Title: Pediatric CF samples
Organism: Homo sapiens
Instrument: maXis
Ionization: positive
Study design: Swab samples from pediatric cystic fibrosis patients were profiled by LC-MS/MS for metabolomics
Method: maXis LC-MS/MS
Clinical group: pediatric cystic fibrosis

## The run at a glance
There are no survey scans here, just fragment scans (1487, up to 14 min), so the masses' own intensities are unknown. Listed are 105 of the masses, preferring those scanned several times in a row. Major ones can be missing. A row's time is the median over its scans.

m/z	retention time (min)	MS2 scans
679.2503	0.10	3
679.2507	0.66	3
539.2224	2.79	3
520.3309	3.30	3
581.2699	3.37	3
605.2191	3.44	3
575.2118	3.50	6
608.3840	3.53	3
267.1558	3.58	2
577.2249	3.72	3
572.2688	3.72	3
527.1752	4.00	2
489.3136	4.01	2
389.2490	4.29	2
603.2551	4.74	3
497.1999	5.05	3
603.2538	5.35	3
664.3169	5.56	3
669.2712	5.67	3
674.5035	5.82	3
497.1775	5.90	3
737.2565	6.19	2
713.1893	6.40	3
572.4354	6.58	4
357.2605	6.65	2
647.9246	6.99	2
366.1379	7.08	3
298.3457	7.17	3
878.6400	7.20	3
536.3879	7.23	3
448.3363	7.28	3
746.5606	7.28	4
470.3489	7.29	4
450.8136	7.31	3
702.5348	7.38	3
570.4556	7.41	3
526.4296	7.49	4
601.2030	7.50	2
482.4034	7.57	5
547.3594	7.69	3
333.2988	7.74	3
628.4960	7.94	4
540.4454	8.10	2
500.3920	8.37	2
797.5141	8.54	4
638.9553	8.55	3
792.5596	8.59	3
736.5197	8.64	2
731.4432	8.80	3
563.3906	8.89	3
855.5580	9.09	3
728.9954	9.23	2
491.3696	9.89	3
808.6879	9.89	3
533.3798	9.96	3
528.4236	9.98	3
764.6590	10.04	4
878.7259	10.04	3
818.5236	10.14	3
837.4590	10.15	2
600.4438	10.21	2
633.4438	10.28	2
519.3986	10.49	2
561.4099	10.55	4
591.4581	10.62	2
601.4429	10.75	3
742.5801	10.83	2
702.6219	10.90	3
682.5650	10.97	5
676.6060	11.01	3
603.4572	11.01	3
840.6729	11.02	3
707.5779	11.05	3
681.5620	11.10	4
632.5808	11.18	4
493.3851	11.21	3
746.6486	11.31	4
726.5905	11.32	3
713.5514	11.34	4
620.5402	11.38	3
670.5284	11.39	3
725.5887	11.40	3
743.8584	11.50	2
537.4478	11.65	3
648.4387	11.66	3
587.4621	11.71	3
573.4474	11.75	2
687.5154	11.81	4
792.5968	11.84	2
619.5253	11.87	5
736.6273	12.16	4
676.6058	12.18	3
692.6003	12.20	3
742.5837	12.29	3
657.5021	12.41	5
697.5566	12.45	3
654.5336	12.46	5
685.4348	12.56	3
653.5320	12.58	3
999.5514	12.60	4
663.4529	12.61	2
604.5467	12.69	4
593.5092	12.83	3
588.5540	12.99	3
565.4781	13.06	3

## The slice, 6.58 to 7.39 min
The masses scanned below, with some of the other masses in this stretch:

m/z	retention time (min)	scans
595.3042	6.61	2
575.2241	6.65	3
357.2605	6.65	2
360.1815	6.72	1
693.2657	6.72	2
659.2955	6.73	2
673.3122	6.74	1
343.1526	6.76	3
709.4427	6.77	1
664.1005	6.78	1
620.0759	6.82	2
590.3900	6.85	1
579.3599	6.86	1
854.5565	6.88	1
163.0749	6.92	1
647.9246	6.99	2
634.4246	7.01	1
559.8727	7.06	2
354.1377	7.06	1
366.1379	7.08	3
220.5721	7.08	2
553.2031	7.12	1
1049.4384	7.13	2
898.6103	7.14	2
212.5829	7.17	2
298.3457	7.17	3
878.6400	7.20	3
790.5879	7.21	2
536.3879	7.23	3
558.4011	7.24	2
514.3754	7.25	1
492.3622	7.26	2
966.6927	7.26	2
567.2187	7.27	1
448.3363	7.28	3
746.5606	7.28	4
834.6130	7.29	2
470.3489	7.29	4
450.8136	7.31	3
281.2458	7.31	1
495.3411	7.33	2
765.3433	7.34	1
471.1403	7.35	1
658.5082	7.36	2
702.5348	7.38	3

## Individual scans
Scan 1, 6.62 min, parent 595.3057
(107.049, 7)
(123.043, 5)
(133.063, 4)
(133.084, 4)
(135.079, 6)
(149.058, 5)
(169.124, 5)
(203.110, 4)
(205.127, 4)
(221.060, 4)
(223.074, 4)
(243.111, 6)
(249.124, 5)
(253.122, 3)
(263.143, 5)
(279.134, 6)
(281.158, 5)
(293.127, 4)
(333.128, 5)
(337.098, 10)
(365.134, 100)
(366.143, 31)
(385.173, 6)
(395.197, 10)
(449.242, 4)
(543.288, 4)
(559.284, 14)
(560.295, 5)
Neutral losses: 2 H2O to 559.284. Small ions: 107.049 C7H7O+.

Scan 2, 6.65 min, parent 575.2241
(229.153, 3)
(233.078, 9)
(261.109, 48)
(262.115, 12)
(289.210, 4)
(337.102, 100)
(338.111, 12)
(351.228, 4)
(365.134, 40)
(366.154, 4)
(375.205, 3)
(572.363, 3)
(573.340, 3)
Ion C31H36NaO9+, likely [M+Na]+ of C31H36O9; structure open.
Peak assignments:
  365.134 C20H22NaO5+
  338.111 C18H19NaO5+•
  337.102 C18H18NaO5+
  261.109 C13H18NaO4+
  233.078 C11H14NaO4+

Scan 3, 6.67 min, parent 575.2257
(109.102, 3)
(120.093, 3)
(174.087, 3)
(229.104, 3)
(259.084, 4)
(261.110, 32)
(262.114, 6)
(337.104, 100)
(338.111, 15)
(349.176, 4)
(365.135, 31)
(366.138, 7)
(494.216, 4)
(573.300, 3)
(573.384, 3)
Ion C31H36NaO9+, likely [M+Na]+ of C31H36O9; structure open. A better scan would help confirm this.
Peak assignments:
  365.135 C20H22NaO5+
  338.111 C18H19NaO5+•
  337.104 C18H18NaO5+
  261.110 C13H18NaO4+

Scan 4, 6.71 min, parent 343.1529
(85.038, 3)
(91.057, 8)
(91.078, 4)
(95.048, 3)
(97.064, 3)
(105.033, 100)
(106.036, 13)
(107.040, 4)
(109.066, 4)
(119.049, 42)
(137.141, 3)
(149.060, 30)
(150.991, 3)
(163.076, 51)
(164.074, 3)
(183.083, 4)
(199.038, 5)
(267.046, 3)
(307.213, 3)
[M+H]+ of C20H22O5; probably Di(propylene glycol) dibenzoate, CC(COCC(C)OC(=O)c1ccccc1)OC(=O)c1ccccc1 or a near isomer.
Ranked candidates for C20H22O5 [M+H]+:
  Di(propylene glycol) dibenzoate, CC(COCC(C)OC(=O)c1ccccc1)OC(=O)c1ccccc1 0.45
  2-(2-benzoyloxypropoxy)propyl benzoate, CC(COC(=O)c1ccccc1)OCC(C)OC(=O)c1ccccc1 0.10
  3-(3-benzoyloxypropoxy)propyl benzoate, O=C(OCCCOCCCOC(=O)c1ccccc1)c1ccccc1 0.08
  2-(1-benzoyloxypropan-2-yloxy)propyl benzoate, CC(COC(=O)c1ccccc1)OC(C)COC(=O)c1ccccc1 0.03
  other 0.34
Peak assignments:
  199.038 C12H7O3+ (C8H16O2 lost)
  163.076 C10H11O2+ (C10H12O3 lost)
  149.060 C9H9O2+ (C11H14O3 lost)
  119.049 C8H7O+
  105.033 C7H5O+

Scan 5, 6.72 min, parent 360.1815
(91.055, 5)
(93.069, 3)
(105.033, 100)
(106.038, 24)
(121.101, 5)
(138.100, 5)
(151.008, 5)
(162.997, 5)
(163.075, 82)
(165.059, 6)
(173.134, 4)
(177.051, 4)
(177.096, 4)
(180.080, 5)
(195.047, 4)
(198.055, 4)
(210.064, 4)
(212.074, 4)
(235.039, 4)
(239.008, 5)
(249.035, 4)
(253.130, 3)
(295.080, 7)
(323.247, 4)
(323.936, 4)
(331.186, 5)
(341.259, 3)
Tentative composition C20H26NO5+. A better scan would help confirm this.
Peak assignments:
  198.055 C12H8NO2+ (C8H18O3 lost)
  180.080 C13H10N+ (C7H16O5 lost)
  163.075 C10H11O2+ (C10H15NO3 lost)
  121.101 C9H13+
  105.033 C7H5O+

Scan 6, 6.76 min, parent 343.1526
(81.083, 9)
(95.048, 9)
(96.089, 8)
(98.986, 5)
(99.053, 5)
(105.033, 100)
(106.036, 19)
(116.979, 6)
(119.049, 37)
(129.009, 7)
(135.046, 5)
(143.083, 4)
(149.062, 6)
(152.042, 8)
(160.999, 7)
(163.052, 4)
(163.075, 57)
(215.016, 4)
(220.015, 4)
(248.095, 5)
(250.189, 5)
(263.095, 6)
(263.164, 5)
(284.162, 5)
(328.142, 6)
[M+H]+ of C20H22O5; a weak lead is Di(propylene glycol) dibenzoate, CC(COCC(C)OC(=O)c1ccccc1)OC(=O)c1ccccc1 or something close to it. A better scan would help confirm this.
Ranked candidates for C20H22O5 [M+H]+:
  Di(propylene glycol) dibenzoate, CC(COCC(C)OC(=O)c1ccccc1)OC(=O)c1ccccc1 0.28
  2-(2-benzoyloxypropoxy)propyl benzoate, CC(COC(=O)c1ccccc1)OCC(C)OC(=O)c1ccccc1 0.07
  2-(1-benzoyloxypropan-2-yloxy)propyl benzoate, CC(COC(=O)c1ccccc1)OC(C)COC(=O)c1ccccc1 0.03
  3-(2-benzoyloxypropoxy)propyl benzoate, CC(COCCCOC(=O)c1ccccc1)OC(=O)c1ccccc1 0.03
  other 0.59
Peak assignments:
  163.075 C10H11O2+ (C10H12O3 lost)
  119.049 C8H7O+
  105.033 C7H5O+

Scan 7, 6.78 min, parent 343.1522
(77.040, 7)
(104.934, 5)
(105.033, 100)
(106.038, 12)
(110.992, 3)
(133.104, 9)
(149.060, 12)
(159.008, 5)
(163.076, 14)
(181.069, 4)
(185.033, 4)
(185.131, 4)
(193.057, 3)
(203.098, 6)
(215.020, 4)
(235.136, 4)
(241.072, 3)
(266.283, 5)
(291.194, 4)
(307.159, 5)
[M+H]+ of C20H22O5; a weak lead is Di(propylene glycol) dibenzoate, CC(COCC(C)OC(=O)c1ccccc1)OC(=O)c1ccccc1 or something close to it.
Ranked candidates for C20H22O5 [M+H]+:
  Di(propylene glycol) dibenzoate, CC(COCC(C)OC(=O)c1ccccc1)OC(=O)c1ccccc1 0.38
  2-(2-benzoyloxypropoxy)propyl benzoate, CC(COC(=O)c1ccccc1)OCC(C)OC(=O)c1ccccc1 0.11
  3-(3-benzoyloxypropoxy)propyl benzoate, O=C(OCCCOCCCOC(=O)c1ccccc1)c1ccccc1 0.07
  other 0.44
Peak assignments:
  185.131 C14H17+ (C6H6O5 lost)
  149.060 C9H9O2+ (C11H14O3 lost)
  105.033 C7H5O+

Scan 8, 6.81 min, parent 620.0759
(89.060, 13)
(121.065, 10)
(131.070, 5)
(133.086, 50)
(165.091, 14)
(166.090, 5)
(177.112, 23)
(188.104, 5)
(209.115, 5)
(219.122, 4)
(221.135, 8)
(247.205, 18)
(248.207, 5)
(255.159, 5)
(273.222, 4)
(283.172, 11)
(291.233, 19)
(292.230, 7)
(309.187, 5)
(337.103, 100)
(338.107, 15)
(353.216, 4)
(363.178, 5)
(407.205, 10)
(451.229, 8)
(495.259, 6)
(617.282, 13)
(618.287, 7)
Small ions: 165.091 C10H13O2+, 133.086 C6H13O3+, 131.070 C6H11O3+, 121.065 C8H9O+, 89.060 C4H9O2+. Often a marker: 133.086 (polyethylene glycol unit); isomers are possible.

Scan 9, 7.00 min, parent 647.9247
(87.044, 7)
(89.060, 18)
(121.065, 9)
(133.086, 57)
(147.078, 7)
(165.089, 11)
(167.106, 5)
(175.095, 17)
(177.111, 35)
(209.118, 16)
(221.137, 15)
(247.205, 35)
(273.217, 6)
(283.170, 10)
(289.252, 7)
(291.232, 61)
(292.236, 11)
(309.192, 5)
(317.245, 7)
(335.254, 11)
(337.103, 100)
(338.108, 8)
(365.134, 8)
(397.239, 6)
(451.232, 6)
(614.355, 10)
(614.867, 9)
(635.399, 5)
Small ions: 121.065 C8H9O+, 89.060 C4H9O2+, 87.044 C4H7O2+. Often a marker: 89.060 (polyethylene glycol unit); isomers are possible.

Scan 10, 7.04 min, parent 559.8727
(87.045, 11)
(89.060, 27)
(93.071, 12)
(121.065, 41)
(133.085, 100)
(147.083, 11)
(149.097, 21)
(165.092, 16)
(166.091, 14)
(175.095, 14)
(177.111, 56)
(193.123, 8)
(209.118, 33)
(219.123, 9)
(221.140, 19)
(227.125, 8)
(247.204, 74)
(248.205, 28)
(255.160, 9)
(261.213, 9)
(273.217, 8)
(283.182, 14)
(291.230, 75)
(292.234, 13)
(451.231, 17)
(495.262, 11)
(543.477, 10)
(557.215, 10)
Small ions: 121.065 C8H9O+, 89.060 C4H9O2+. Often a marker: 89.060 (polyethylene glycol unit); isomers are possible.

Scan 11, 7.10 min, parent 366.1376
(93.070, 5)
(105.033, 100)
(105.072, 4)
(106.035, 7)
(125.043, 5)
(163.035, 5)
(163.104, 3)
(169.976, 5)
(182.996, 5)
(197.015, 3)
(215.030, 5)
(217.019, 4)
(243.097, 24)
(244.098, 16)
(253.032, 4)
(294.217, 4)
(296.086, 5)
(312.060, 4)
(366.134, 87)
Tentative composition C14H24NO10+. Possibly formed in the source.
Peak assignments:
  366.134 precursor
  125.043 C3H9O5+
  105.033 C7H5O+
  93.070 C7H9+

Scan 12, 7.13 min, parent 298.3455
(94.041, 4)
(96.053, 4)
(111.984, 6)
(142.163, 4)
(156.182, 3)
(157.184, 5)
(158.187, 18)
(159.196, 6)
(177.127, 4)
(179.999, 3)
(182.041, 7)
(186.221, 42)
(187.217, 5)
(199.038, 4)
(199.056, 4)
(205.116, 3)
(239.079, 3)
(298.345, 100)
The ion is C20H44N+.

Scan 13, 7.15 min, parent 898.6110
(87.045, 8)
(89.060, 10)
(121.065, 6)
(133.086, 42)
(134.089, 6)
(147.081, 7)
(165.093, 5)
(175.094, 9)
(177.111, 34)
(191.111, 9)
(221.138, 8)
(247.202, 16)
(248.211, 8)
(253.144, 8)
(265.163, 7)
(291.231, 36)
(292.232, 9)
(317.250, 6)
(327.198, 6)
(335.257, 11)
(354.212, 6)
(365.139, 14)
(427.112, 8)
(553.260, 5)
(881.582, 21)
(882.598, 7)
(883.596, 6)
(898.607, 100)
Neutral losses: NH3 to 881.582. Small ions: 121.065 C8H9O+.

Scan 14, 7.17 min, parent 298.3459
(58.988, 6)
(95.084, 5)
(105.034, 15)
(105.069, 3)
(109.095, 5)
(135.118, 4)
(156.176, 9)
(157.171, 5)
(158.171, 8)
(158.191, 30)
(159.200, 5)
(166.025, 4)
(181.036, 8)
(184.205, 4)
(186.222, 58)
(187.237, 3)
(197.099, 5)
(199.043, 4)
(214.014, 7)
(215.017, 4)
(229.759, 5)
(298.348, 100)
The ion is C20H44N+.

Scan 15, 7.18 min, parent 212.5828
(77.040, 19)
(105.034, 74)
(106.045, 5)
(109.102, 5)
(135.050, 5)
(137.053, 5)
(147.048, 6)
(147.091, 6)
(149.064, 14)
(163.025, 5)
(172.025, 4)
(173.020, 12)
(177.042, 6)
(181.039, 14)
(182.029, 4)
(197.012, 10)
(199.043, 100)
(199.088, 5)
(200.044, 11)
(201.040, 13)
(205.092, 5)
No confident match or formula.

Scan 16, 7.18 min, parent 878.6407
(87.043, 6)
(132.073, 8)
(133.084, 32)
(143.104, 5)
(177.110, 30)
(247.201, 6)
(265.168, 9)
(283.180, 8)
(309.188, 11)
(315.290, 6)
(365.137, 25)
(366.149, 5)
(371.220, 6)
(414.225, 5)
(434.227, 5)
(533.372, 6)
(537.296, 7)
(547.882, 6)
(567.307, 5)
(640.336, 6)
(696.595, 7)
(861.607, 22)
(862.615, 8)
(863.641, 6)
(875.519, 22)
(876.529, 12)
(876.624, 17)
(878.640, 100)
Tentative composition C43H92NO16+. A better scan would help confirm this.

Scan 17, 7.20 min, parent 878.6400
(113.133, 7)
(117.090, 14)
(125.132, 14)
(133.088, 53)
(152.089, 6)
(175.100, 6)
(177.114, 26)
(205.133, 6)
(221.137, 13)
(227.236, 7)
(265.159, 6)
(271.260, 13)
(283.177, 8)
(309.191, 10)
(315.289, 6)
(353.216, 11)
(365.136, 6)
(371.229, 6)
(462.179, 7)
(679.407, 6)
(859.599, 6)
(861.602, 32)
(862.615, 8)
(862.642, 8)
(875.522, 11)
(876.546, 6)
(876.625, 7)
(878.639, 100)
Tentative composition C43H92NO16+.
Peak assignments:
  878.639 precursor
  679.407 C30H63O16+ (C13H29N lost)
  462.179 C16H32NO14+
  371.229 C19H33NO6+•
  353.216 C16H33O8+
  315.289 C19H39O3+
  309.191 C14H29O7+
  283.177 C15H25NO4+•
  227.236 C15H31O+
  221.137 C10H21O5+
  177.114 C11H15NO+•
  125.132 C9H17+
  117.090 C6H13O2+
  113.133 C8H17+

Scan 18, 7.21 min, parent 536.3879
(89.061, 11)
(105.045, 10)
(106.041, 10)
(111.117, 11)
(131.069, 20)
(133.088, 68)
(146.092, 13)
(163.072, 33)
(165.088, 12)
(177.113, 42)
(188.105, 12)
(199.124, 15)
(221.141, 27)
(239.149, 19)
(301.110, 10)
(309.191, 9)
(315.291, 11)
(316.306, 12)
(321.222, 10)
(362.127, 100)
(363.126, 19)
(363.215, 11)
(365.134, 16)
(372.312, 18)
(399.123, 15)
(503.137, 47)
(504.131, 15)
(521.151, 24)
Small ions: 146.092 C5H12N3O2+, 111.117 C8H15+.

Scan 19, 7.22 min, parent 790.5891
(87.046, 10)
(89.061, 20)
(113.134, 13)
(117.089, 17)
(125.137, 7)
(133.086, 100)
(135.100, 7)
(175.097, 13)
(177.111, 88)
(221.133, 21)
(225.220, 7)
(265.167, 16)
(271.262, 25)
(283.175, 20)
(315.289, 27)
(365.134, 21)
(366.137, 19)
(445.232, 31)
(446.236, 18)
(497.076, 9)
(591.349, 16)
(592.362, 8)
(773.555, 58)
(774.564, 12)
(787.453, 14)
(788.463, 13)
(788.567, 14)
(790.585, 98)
Tentative composition C39H84NO14+.
Ranked candidates for C39H80O14 [M+NH4]+:
  CCCCCCCCCCCCCOCCOCCOCCOCCOCCOCCOCCOCCOCCOCCOCCOCCOCCO 0.20
  CC(C)CCCCCCCCCCOCCOCCOCCOCCOCCOCCOCCOCCOCCOCCOCCOCCOCCO 0.04
  other 0.76
Peak assignments:
  790.585 precursor
  366.137 C14H24NO10+
  315.289 C19H39O3+
  283.175 C12H27O7+
  271.262 C17H35O2+
  265.167 C15H23NO3+•
  225.220 C15H29O+
  221.133 C17H17+
  177.111 C8H17O4+
  133.086 C6H13O3+

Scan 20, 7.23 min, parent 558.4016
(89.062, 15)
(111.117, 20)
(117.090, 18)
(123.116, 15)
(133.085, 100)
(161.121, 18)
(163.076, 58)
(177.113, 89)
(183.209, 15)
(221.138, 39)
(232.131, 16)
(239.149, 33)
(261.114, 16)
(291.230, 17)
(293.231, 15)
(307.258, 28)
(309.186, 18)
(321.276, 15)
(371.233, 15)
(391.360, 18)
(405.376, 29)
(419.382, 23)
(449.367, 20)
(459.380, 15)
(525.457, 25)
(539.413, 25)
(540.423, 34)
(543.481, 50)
Small ions: 123.116 C9H15+, 111.117 C8H15+.

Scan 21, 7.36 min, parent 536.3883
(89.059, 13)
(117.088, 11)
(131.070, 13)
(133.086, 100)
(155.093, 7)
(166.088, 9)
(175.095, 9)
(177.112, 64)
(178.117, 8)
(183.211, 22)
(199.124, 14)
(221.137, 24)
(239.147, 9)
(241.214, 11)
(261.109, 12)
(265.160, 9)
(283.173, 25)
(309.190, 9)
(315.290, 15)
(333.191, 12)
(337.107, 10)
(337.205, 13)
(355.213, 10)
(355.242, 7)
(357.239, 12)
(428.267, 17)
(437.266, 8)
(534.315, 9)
Small ions: 131.070 C6H11O3+, 89.059 C4H9O2+.

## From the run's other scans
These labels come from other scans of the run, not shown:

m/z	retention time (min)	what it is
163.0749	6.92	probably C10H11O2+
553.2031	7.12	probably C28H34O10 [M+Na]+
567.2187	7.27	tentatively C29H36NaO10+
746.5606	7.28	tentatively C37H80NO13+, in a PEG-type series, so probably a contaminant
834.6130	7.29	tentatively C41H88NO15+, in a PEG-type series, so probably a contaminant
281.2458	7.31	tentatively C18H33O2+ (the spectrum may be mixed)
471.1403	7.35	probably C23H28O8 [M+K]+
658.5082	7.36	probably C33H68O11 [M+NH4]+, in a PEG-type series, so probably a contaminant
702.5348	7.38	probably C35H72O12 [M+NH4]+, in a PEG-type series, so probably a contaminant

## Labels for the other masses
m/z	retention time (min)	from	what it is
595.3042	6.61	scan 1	not assigned
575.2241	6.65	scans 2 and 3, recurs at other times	probably C31H36O9 [M+Na]+ (perhaps background, or a peak's tail)
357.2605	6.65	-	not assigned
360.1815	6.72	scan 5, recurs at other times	tentatively C20H26NO5+ (perhaps background, or a peak's tail)
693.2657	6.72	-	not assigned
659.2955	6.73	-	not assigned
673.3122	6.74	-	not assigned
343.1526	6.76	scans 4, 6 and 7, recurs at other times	likely Di(propylene glycol) dibenzoate or an isomer, C20H22O5 [M+H]+, usually a lab contaminant (perhaps background, or a peak's tail)
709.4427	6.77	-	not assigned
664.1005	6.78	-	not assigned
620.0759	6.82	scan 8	not assigned
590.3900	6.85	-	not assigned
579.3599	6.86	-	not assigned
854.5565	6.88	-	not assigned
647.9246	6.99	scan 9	not assigned
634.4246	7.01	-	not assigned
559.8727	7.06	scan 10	not assigned
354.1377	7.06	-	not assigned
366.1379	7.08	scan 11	tentatively C14H24NO10+
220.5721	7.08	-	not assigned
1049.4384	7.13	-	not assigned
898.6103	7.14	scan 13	not assigned
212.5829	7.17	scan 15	not assigned
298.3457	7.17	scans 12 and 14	probably C20H44N+
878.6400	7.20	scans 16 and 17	tentatively C43H92NO16+, in a PEG-type series, so probably a contaminant
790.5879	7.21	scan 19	tentatively C39H84NO14+, in a PEG-type series, so probably a contaminant
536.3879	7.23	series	likely a PEG-type polymer or detergent, one of a series with steps of C2H4O
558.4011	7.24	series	likely a PEG-type polymer or detergent, one of a series with steps of C2H4O
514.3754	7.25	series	likely a PEG-type polymer or detergent, one of a series with steps of C2H4O
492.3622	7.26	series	likely a PEG-type polymer or detergent, one of a series with steps of C2H4O
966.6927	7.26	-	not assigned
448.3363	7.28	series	likely a PEG-type polymer or detergent, one of a series with steps of C2H4O
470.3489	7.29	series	likely a PEG-type polymer or detergent, one of a series with steps of C2H4O
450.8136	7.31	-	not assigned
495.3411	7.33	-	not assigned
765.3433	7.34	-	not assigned